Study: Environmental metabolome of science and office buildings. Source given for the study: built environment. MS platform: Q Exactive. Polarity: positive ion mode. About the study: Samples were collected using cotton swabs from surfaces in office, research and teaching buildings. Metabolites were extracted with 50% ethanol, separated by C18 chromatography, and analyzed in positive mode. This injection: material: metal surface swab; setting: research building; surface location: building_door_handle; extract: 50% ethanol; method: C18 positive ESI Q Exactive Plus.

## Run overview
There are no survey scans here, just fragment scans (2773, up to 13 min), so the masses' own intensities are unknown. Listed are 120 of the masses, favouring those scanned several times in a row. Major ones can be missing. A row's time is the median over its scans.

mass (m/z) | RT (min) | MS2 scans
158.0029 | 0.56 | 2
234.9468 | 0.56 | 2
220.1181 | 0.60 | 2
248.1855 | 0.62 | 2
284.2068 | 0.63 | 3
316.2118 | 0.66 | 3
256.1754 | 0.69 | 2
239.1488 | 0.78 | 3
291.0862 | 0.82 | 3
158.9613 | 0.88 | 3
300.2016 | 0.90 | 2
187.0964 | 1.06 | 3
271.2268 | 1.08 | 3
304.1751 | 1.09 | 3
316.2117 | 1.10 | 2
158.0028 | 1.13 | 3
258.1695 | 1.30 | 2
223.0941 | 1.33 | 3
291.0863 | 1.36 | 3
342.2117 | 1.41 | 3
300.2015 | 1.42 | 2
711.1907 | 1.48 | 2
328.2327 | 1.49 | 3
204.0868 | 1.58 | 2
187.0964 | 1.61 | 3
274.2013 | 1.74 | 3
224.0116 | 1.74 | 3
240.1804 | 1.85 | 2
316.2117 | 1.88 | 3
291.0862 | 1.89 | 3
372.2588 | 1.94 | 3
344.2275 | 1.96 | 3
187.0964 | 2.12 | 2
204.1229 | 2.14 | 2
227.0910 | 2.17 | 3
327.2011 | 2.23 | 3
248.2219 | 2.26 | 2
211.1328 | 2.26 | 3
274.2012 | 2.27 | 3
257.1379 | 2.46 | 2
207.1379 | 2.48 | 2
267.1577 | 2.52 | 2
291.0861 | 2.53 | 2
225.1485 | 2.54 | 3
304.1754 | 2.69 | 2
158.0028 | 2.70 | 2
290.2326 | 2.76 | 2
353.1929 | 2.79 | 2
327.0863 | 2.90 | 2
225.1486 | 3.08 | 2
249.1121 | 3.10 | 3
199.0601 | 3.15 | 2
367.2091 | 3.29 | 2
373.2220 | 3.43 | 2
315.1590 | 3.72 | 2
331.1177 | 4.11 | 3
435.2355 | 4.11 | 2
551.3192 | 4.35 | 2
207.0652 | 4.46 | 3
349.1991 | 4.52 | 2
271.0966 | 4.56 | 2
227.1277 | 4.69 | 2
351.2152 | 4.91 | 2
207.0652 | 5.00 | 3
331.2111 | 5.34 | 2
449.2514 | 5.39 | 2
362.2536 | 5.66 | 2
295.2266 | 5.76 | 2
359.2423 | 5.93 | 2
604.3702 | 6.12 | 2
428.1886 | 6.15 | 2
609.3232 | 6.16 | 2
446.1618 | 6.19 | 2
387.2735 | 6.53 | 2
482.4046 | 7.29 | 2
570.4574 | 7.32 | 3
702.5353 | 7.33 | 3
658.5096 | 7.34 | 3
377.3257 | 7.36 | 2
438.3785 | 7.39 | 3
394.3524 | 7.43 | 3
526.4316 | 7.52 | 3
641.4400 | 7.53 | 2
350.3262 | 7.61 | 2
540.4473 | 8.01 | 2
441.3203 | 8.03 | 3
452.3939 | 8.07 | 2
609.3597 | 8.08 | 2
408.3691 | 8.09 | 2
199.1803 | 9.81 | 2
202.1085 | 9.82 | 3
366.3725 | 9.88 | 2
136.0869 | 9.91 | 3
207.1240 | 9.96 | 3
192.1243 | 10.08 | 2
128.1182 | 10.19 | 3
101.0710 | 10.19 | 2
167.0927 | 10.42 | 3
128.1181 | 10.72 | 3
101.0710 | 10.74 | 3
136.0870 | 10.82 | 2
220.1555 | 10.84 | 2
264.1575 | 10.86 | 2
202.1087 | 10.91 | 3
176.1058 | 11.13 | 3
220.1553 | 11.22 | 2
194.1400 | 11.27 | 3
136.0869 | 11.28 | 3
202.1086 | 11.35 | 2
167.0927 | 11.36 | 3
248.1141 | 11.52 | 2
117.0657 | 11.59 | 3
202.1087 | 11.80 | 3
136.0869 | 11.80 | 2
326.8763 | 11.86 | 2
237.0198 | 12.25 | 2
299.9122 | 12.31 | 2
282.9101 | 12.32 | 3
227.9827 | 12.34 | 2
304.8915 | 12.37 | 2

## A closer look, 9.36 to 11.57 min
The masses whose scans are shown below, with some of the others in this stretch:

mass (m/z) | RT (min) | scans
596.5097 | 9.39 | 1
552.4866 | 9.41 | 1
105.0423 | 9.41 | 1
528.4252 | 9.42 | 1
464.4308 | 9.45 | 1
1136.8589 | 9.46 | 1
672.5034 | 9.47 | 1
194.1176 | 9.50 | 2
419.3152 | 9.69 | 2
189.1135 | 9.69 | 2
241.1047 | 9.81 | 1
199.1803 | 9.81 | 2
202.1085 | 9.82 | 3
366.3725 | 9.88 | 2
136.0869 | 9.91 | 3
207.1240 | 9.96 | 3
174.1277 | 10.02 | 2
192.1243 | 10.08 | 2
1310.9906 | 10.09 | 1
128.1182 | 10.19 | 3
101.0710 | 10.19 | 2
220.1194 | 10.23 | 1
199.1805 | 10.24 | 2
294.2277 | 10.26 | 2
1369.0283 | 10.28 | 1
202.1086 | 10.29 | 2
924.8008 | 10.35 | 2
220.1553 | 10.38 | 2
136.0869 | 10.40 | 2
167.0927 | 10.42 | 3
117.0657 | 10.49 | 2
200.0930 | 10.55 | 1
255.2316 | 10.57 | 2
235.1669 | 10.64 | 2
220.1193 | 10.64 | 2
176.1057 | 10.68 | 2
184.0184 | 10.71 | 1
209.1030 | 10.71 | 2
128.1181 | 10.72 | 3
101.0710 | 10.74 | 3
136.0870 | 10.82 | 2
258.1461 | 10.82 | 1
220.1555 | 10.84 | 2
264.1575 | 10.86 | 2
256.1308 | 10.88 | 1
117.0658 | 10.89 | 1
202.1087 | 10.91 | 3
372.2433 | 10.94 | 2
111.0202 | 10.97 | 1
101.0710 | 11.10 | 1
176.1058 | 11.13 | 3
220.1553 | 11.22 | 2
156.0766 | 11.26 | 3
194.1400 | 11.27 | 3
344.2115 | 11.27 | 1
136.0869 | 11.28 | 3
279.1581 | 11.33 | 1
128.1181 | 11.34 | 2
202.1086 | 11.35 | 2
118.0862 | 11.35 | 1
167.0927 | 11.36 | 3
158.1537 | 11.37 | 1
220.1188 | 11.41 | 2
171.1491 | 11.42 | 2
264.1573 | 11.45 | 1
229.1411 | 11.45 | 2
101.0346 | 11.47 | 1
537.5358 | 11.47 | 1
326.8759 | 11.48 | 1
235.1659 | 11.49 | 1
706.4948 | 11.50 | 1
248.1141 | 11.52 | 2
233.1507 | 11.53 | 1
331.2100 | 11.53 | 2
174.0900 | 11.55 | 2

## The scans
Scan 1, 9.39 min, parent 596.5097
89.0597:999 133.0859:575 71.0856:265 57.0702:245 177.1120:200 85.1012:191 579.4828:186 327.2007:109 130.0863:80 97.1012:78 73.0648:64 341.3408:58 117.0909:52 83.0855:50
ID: [M+NH4]+ of C32H66O8; a weak lead is CCCCCCCCCCCCCCCCCCOCCOCCOCCOCCOCCOCCOCCO or something close to it. Likely class: Organooxygen compounds.
Peak formulas, by exact mass:
57.0702 C4H9+
71.0856 C5H11+
73.0648 C4H9O+
83.0855 C6H11+
85.1012 C6H13+
97.1012 C7H13+
117.0909 C6H13O2+
327.2007 C14H31O8+
579.4828 C32H67O8+ (loss of NH3)

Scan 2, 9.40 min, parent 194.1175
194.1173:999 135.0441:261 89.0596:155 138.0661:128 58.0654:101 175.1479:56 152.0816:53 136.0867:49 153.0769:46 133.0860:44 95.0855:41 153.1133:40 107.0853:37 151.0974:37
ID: Likely formula C11H15NO2 ([M+H]+, ion C11H16NO2+).
Peak formulas, by exact mass:
58.0654 C3H8N+
95.0855 C7H11+ (loss of C4H5NO2)
107.0853 C8H11+ (loss of C3H5NO2)
135.0441 C8H7O2+ (loss of C3H9N)
194.1173 C11H16NO2+ (precursor)
Candidates for C11H15NO2 [M+H]+, with the chance of each:
1,3-Benzodioxolylbutanamine, CCC(N)Cc1ccc2c(c1)OCO2, p=0.14
CNC(C)Cc1cccc(C(=O)O)c1 (in silico), p=0.03
something else, p=0.83

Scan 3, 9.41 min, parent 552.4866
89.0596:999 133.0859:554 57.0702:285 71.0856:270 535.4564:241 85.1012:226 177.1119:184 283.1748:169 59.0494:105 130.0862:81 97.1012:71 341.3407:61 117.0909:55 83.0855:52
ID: Low-mass fragments fit 133.0859 C6H13O3+, 130.0862 C6H12NO2+, 117.0909 C6H13O2+, 97.1012 C7H13+, 89.0596 C4H9O2+, 85.1012 C6H13+, 83.0855 C6H11+, 71.0856 C5H11+, 59.0494 C3H7O+, 57.0702 C4H9+. Formula: undetermined. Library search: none.

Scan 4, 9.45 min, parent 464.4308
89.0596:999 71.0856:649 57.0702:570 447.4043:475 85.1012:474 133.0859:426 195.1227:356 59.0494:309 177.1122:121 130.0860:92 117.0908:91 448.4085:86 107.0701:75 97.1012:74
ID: [M+NH4]+ of C26H54O5; a weak lead is 2-[2-[2-(2-octadecoxyethoxy)ethoxy]ethoxy]ethanol, CCCCCCCCCCCCCCCCCCOCCOCCOCCOCCO or something close to it.
Peak formulas, by exact mass:
57.0702 C4H9+
59.0494 C3H7O+
71.0856 C5H11+
85.1012 C6H13+
97.1012 C7H13+
107.0701 C4H11O3+
117.0908 C6H13O2+
195.1227 C8H19O5+
447.4043 C26H55O5+ (loss of NH3)
Candidates for C26H54O5 [M+NH4]+, with the chance of each:
2-[2-[2-(2-octadecoxyethoxy)ethoxy]ethoxy]ethanol, CCCCCCCCCCCCCCCCCCOCCOCCOCCOCCO, p=0.42
something else, p=0.58

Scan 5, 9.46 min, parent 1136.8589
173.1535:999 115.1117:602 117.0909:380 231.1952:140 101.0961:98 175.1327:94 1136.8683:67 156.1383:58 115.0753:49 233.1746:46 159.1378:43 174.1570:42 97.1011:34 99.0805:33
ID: Low-mass fragments fit 173.1535 C10H21O2+, 156.1383 C9H18NO+, 117.0909 C6H13O2+, 115.1117 C7H15O+, 101.0961 C6H13O+. Formula: undetermined. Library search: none.

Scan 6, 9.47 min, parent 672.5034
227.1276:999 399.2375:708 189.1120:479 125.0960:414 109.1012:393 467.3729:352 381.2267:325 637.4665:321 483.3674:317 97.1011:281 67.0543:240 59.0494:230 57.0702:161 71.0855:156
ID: Ion formula probably C37H70NO9+.
Peak formulas, by exact mass:
57.0702 C4H9+
59.0494 C3H7O+
67.0543 C5H7+
71.0855 C5H11+
97.1011 C7H13+
109.1012 C8H13+
125.0960 C8H13O+
189.1120 C9H17O4+
227.1276 C12H19O4+
399.2375 C21H35O7+
467.3729 C28H51O5+
483.3674 C28H51O6+
637.4665 C37H65O8+ (loss of H2O + NH3)

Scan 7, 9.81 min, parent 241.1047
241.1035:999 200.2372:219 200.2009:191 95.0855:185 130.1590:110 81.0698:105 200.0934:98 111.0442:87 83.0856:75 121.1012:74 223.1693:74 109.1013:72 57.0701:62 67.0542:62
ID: Ion formula probably C10H18NaO5+.
Peak formulas, by exact mass:
57.0701 C4H9+
67.0542 C5H7+
81.0698 C6H9+
83.0856 C6H11+
95.0855 C7H11+
109.1013 C8H13+
111.0442 C6H7O2+
121.1012 C9H13+
241.1035 C10H18NaO5+ (precursor)

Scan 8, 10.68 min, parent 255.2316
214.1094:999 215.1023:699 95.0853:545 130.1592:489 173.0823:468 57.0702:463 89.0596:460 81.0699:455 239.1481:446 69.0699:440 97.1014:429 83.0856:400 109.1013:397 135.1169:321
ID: Likely formula C16H30O2 ([M+H]+, ion C16H31O2+).

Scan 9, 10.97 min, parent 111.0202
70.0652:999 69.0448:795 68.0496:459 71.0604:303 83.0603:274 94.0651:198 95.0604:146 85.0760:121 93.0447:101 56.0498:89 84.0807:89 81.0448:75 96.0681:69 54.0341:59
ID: Formula: undetermined. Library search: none.

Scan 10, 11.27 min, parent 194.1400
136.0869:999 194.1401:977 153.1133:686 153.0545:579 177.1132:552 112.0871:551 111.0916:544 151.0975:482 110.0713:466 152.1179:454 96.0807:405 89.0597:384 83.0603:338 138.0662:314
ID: Ion formula probably C9H16N5+.
Peak formulas, by exact mass:
83.0603 C4H7N2+
96.0807 C6H10N+ (loss of C3H6N4)
110.0713 C5H8N3+ (loss of C4H8N2)
111.0916 C6H11N2+ (loss of C3H5N3)
112.0871 C5H10N3+ (loss of C4H6N2)
136.0869 C7H10N3+ (loss of C2H6N2)
151.0975 C7H11N4+ (loss of C2H5N)
152.1179 C8H14N3+ (loss of CH2N2)
153.1133 C7H13N4+ (loss of C2H3N)
194.1401 C9H16N5+ (precursor)

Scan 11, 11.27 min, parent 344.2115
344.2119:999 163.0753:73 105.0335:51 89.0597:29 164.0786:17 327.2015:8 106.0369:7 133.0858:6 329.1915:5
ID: Low-mass fragments fit 133.0858 C6H13O3+, 89.0597 C4H9O2+. Formula: undetermined. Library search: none.

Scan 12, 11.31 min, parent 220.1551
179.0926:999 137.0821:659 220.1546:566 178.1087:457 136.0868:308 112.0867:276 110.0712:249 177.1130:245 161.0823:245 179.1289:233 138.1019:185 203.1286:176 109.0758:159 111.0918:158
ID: Ion formula probably C11H18N5+.
Peak formulas, by exact mass:
109.0758 C6H9N2+
110.0712 C5H8N3+
111.0918 C6H11N2+
112.0867 C5H10N3+
136.0868 C7H10N3+ (loss of C4H8N2)
137.0821 C6H9N4+ (loss of C5H9N)
138.1019 C7H12N3+ (loss of C4H6N2)
161.0823 C8H9N4+ (loss of C3H9N)
178.1087 C8H12N5+ (loss of C3H6)
179.1289 C9H15N4+ (loss of C2H3N)
203.1286 C11H15N4+ (loss of NH3)
220.1546 C11H18N5+ (precursor)

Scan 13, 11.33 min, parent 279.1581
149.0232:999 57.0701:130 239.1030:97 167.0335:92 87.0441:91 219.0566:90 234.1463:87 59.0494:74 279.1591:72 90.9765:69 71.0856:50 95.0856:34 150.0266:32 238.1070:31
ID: [M+H]+ of C16H22O4; a weak lead is MEHP, CCCCC(CC)COC(=O)c1ccccc1C(=O)O or something close to it.
Peak formulas, by exact mass:
57.0701 C4H9+
59.0494 C3H7O+
71.0856 C5H11+
87.0441 C4H7O2+
149.0232 C8H5O3+
167.0335 C8H7O4+
279.1591 C16H23O4+ (precursor)

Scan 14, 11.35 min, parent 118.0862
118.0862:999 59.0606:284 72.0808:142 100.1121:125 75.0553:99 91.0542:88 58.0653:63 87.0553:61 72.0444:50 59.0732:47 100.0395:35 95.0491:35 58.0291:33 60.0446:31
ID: Ion formula C5H12NO2+; adduct and structure open.

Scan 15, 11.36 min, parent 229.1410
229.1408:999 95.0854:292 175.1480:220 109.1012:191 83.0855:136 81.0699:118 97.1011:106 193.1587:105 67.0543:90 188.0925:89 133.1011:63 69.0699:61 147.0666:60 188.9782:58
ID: Formula: undetermined. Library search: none.

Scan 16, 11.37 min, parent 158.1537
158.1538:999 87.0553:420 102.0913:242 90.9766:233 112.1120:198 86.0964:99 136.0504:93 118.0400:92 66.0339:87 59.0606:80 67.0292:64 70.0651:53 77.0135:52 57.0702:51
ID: Likely formula C9H19NO ([M+H]+, ion C9H20NO+).

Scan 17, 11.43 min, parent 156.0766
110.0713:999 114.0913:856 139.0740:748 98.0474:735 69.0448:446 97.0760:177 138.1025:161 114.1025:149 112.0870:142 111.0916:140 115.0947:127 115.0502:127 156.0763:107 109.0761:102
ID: [M+H]+ of C6H9N3O2; best candidate, uncertain: histidine, NC(Cc1c[nH]cn1)C(=O)O.
Peak formulas, by exact mass:
69.0448 C3H5N2+ (loss of C3H5NO2)
97.0760 C5H9N2+ (loss of CHNO2)
110.0713 C5H8N3+ (loss of CH2O2)
112.0870 C5H10N3+ (loss of CO2)
115.0502 C4H7N2O2+ (loss of C2H3N)
139.0740 C6H9N3O+•
156.0763 C6H10N3O2+ (precursor)
Candidates for C6H9N3O2 [M+H]+, with the chance of each:
histidine, NC(Cc1c[nH]cn1)C(=O)O, p=0.56
something else, p=0.44

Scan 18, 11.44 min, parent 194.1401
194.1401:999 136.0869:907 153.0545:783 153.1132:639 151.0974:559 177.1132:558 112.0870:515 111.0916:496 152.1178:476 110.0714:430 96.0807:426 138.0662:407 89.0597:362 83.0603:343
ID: Ion formula probably C9H16N5+.
Peak formulas, by exact mass:
83.0603 C4H7N2+
96.0807 C6H10N+ (loss of C3H6N4)
110.0714 C5H8N3+ (loss of C4H8N2)
111.0916 C6H11N2+ (loss of C3H5N3)
112.0870 C5H10N3+ (loss of C4H6N2)
136.0869 C7H10N3+ (loss of C2H6N2)
151.0974 C7H11N4+ (loss of C2H5N)
152.1178 C8H14N3+ (loss of CH2N2)
153.1132 C7H13N4+ (loss of C2H3N)
194.1401 C9H16N5+ (precursor)

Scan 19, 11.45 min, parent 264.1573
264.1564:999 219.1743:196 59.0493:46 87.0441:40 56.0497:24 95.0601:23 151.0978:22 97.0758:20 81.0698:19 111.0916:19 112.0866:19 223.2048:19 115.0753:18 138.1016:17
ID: Low-mass fragments fit 151.0978 C7H11N4+, 115.0753 C6H11O2+, 112.0866 C5H10N3+, 111.0916 C6H11N2+, 97.0758 C5H9N2+, 87.0441 C4H7O2+, 81.0698 C6H9+, 59.0493 C3H7O+, 56.0497 C3H6N+. Formula: undetermined. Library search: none.

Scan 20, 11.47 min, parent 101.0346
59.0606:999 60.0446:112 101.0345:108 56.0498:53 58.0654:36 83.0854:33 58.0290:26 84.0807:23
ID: Ion formula C3H5N2O2+; adduct and structure open. This scan alone may not settle the call. Some main peaks are unassigned, so the spectrum may be mixed.

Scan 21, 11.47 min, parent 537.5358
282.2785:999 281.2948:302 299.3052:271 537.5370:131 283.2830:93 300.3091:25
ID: [M+H]+ of C34H68N2O2; a weak lead is N-[2-(hexadecanoylamino)ethyl]hexadecanamide, CCCCCCCCCCCCCCCC(=O)NCCNC(=O)CCCCCCCCCCCCCCC or something close to it.
Peak formulas, by exact mass:
281.2948 C18H37N2+
282.2785 C18H36NO+
299.3052 C18H39N2O+
537.5370 C34H69N2O2+ (precursor)

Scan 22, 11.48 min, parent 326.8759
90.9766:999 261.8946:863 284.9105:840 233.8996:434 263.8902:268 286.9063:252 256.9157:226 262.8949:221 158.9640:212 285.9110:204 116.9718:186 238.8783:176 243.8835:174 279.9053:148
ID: Reads as inorganic or metal-containing ion.

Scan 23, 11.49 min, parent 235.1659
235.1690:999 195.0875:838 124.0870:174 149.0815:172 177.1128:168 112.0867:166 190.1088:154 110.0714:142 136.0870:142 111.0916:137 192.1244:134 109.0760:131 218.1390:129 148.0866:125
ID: Precursor loses NH3 to 218.1390, C2H7N to 190.1088. Low-mass fragments fit 148.0866 C8H10N3+, 136.0870 C7H10N3+, 124.0870 C6H10N3+, 112.0867 C5H10N3+, 110.0714 C5H8N3+. Formula: undetermined. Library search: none.

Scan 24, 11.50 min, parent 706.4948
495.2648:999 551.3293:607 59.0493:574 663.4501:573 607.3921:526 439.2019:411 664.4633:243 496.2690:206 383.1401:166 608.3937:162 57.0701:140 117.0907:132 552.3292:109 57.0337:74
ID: Low-mass fragments fit 117.0907 C6H13O2+, 59.0493 C3H7O+, 57.0701 C4H9+, 57.0337 C3H5O+. Formula: undetermined. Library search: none.

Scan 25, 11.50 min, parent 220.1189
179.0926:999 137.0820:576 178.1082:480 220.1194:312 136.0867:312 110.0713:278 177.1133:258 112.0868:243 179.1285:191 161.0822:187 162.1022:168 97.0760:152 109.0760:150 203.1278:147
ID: Ion formula probably C10H14N5O+.
Peak formulas, by exact mass:
97.0760 C5H9N2+
109.0760 C6H9N2+
110.0713 C5H8N3+
112.0868 C5H10N3+
136.0867 C7H10N3+ (loss of C3H4N2O)
137.0820 C6H9N4+ (loss of C4H5NO)
161.0822 C8H9N4+ (loss of C2H5NO)
162.1022 C9H12N3+ (loss of CH2N2O)
178.1082 C8H12N5+ (loss of C2H2O)
179.0926 C8H11N4O+ (loss of C2H3N)
220.1194 C10H14N5O+ (precursor)

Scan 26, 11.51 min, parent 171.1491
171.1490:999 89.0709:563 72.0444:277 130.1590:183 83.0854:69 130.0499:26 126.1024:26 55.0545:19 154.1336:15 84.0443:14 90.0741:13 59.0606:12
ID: Likely formula C9H18N2O ([M+H]+, ion C9H19N2O+).
Peak formulas, by exact mass:
72.0444 C3H6NO+ (loss of C6H13N)
83.0854 C6H11+ (loss of C3H8N2O)
89.0709 C3H9N2O+ (loss of C6H10)
171.1490 C9H19N2O+ (precursor)
Candidates for C9H18N2O [M+H]+, with the chance of each:
3-Cyclohexyl-1,1-dimethylurea, CN(C)C(=O)NC1CCCCC1, p=0.25
something else, p=0.75

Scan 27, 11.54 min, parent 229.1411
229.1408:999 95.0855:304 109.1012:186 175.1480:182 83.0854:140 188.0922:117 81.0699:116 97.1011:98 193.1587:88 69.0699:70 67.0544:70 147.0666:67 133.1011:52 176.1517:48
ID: Formula: undetermined. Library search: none.

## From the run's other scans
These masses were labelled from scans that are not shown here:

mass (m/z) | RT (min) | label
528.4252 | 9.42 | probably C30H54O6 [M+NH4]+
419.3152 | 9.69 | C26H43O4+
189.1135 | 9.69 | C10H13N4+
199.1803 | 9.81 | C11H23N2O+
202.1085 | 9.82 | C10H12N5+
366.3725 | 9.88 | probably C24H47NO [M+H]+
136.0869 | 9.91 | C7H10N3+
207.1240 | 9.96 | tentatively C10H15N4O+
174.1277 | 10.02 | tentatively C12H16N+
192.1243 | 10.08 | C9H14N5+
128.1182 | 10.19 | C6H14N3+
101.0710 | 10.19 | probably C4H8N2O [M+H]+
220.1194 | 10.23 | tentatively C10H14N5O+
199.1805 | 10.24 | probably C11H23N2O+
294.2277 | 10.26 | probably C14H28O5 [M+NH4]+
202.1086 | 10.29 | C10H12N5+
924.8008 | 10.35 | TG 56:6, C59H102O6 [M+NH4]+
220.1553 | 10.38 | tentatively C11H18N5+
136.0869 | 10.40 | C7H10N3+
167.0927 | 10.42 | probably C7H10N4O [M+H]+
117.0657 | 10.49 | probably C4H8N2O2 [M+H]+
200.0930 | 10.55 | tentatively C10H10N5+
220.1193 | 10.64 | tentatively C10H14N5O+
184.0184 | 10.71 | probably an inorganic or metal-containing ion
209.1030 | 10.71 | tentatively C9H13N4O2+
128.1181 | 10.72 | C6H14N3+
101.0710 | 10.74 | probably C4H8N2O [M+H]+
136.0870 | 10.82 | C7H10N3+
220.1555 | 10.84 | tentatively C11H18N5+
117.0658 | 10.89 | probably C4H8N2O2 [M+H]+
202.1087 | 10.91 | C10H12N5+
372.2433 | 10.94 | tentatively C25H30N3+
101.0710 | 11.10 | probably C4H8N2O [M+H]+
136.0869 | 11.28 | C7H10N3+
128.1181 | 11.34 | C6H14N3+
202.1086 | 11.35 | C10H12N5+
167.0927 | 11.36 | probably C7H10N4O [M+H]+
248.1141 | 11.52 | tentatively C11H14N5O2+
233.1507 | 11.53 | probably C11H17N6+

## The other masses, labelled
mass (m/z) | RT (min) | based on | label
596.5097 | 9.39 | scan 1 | tentatively CCCCCCCCCCCCCCCCCCOCCOCCOCCOCCOCCOCCOCCO or an isomer, C32H66O8 [M+NH4]+, usually a lab contaminant
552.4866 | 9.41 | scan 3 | unlabelled
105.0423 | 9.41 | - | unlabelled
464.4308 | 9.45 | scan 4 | tentatively 2-[2-[2-(2-octadecoxyethoxy)ethoxy]ethoxy]ethanol or an isomer, C26H54O5 [M+NH4]+, usually a lab contaminant
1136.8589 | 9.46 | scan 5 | unlabelled
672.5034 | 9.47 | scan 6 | tentatively C37H70NO9+
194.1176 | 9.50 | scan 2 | probably C11H15NO2 [M+H]+
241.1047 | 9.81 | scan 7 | tentatively C10H18NaO5+
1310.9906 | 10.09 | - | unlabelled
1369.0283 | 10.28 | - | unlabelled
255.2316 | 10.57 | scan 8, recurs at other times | probably C16H30O2 [M+H]+ (perhaps background, or a peak's tail)
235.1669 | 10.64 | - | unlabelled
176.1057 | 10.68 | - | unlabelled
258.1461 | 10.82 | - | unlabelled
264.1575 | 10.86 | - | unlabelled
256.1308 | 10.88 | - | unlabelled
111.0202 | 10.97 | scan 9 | unlabelled
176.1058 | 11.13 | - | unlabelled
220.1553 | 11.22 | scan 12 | tentatively C11H18N5+
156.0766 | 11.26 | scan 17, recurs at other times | tentatively histidine, C6H9N3O2 [M+H]+ (perhaps background, or a peak's tail)
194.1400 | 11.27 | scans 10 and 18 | tentatively C9H16N5+
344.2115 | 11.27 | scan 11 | unlabelled
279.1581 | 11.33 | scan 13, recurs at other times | tentatively MEHP or an isomer, C16H22O4 [M+H]+, usually a lab contaminant (perhaps background, or a peak's tail)
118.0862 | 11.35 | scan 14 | probably C5H12NO2+
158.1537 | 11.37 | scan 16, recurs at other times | probably C9H19NO [M+H]+ (perhaps background, or a peak's tail)
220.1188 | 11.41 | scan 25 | tentatively C10H14N5O+
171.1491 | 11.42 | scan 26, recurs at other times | probably C9H18N2O [M+H]+ (perhaps background, or a peak's tail)
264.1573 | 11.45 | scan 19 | unlabelled
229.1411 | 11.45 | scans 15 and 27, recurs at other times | unlabelled (perhaps background, or a peak's tail)
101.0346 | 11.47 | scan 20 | probably C3H5N2O2+ (the spectrum may be mixed)
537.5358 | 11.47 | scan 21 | tentatively N-[2-(hexadecanoylamino)ethyl]hexadecanamide or an isomer, C34H68N2O2 [M+H]+, usually a lab contaminant
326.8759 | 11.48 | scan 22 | probably an inorganic or metal-containing ion
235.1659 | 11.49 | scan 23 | unlabelled
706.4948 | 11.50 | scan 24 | unlabelled
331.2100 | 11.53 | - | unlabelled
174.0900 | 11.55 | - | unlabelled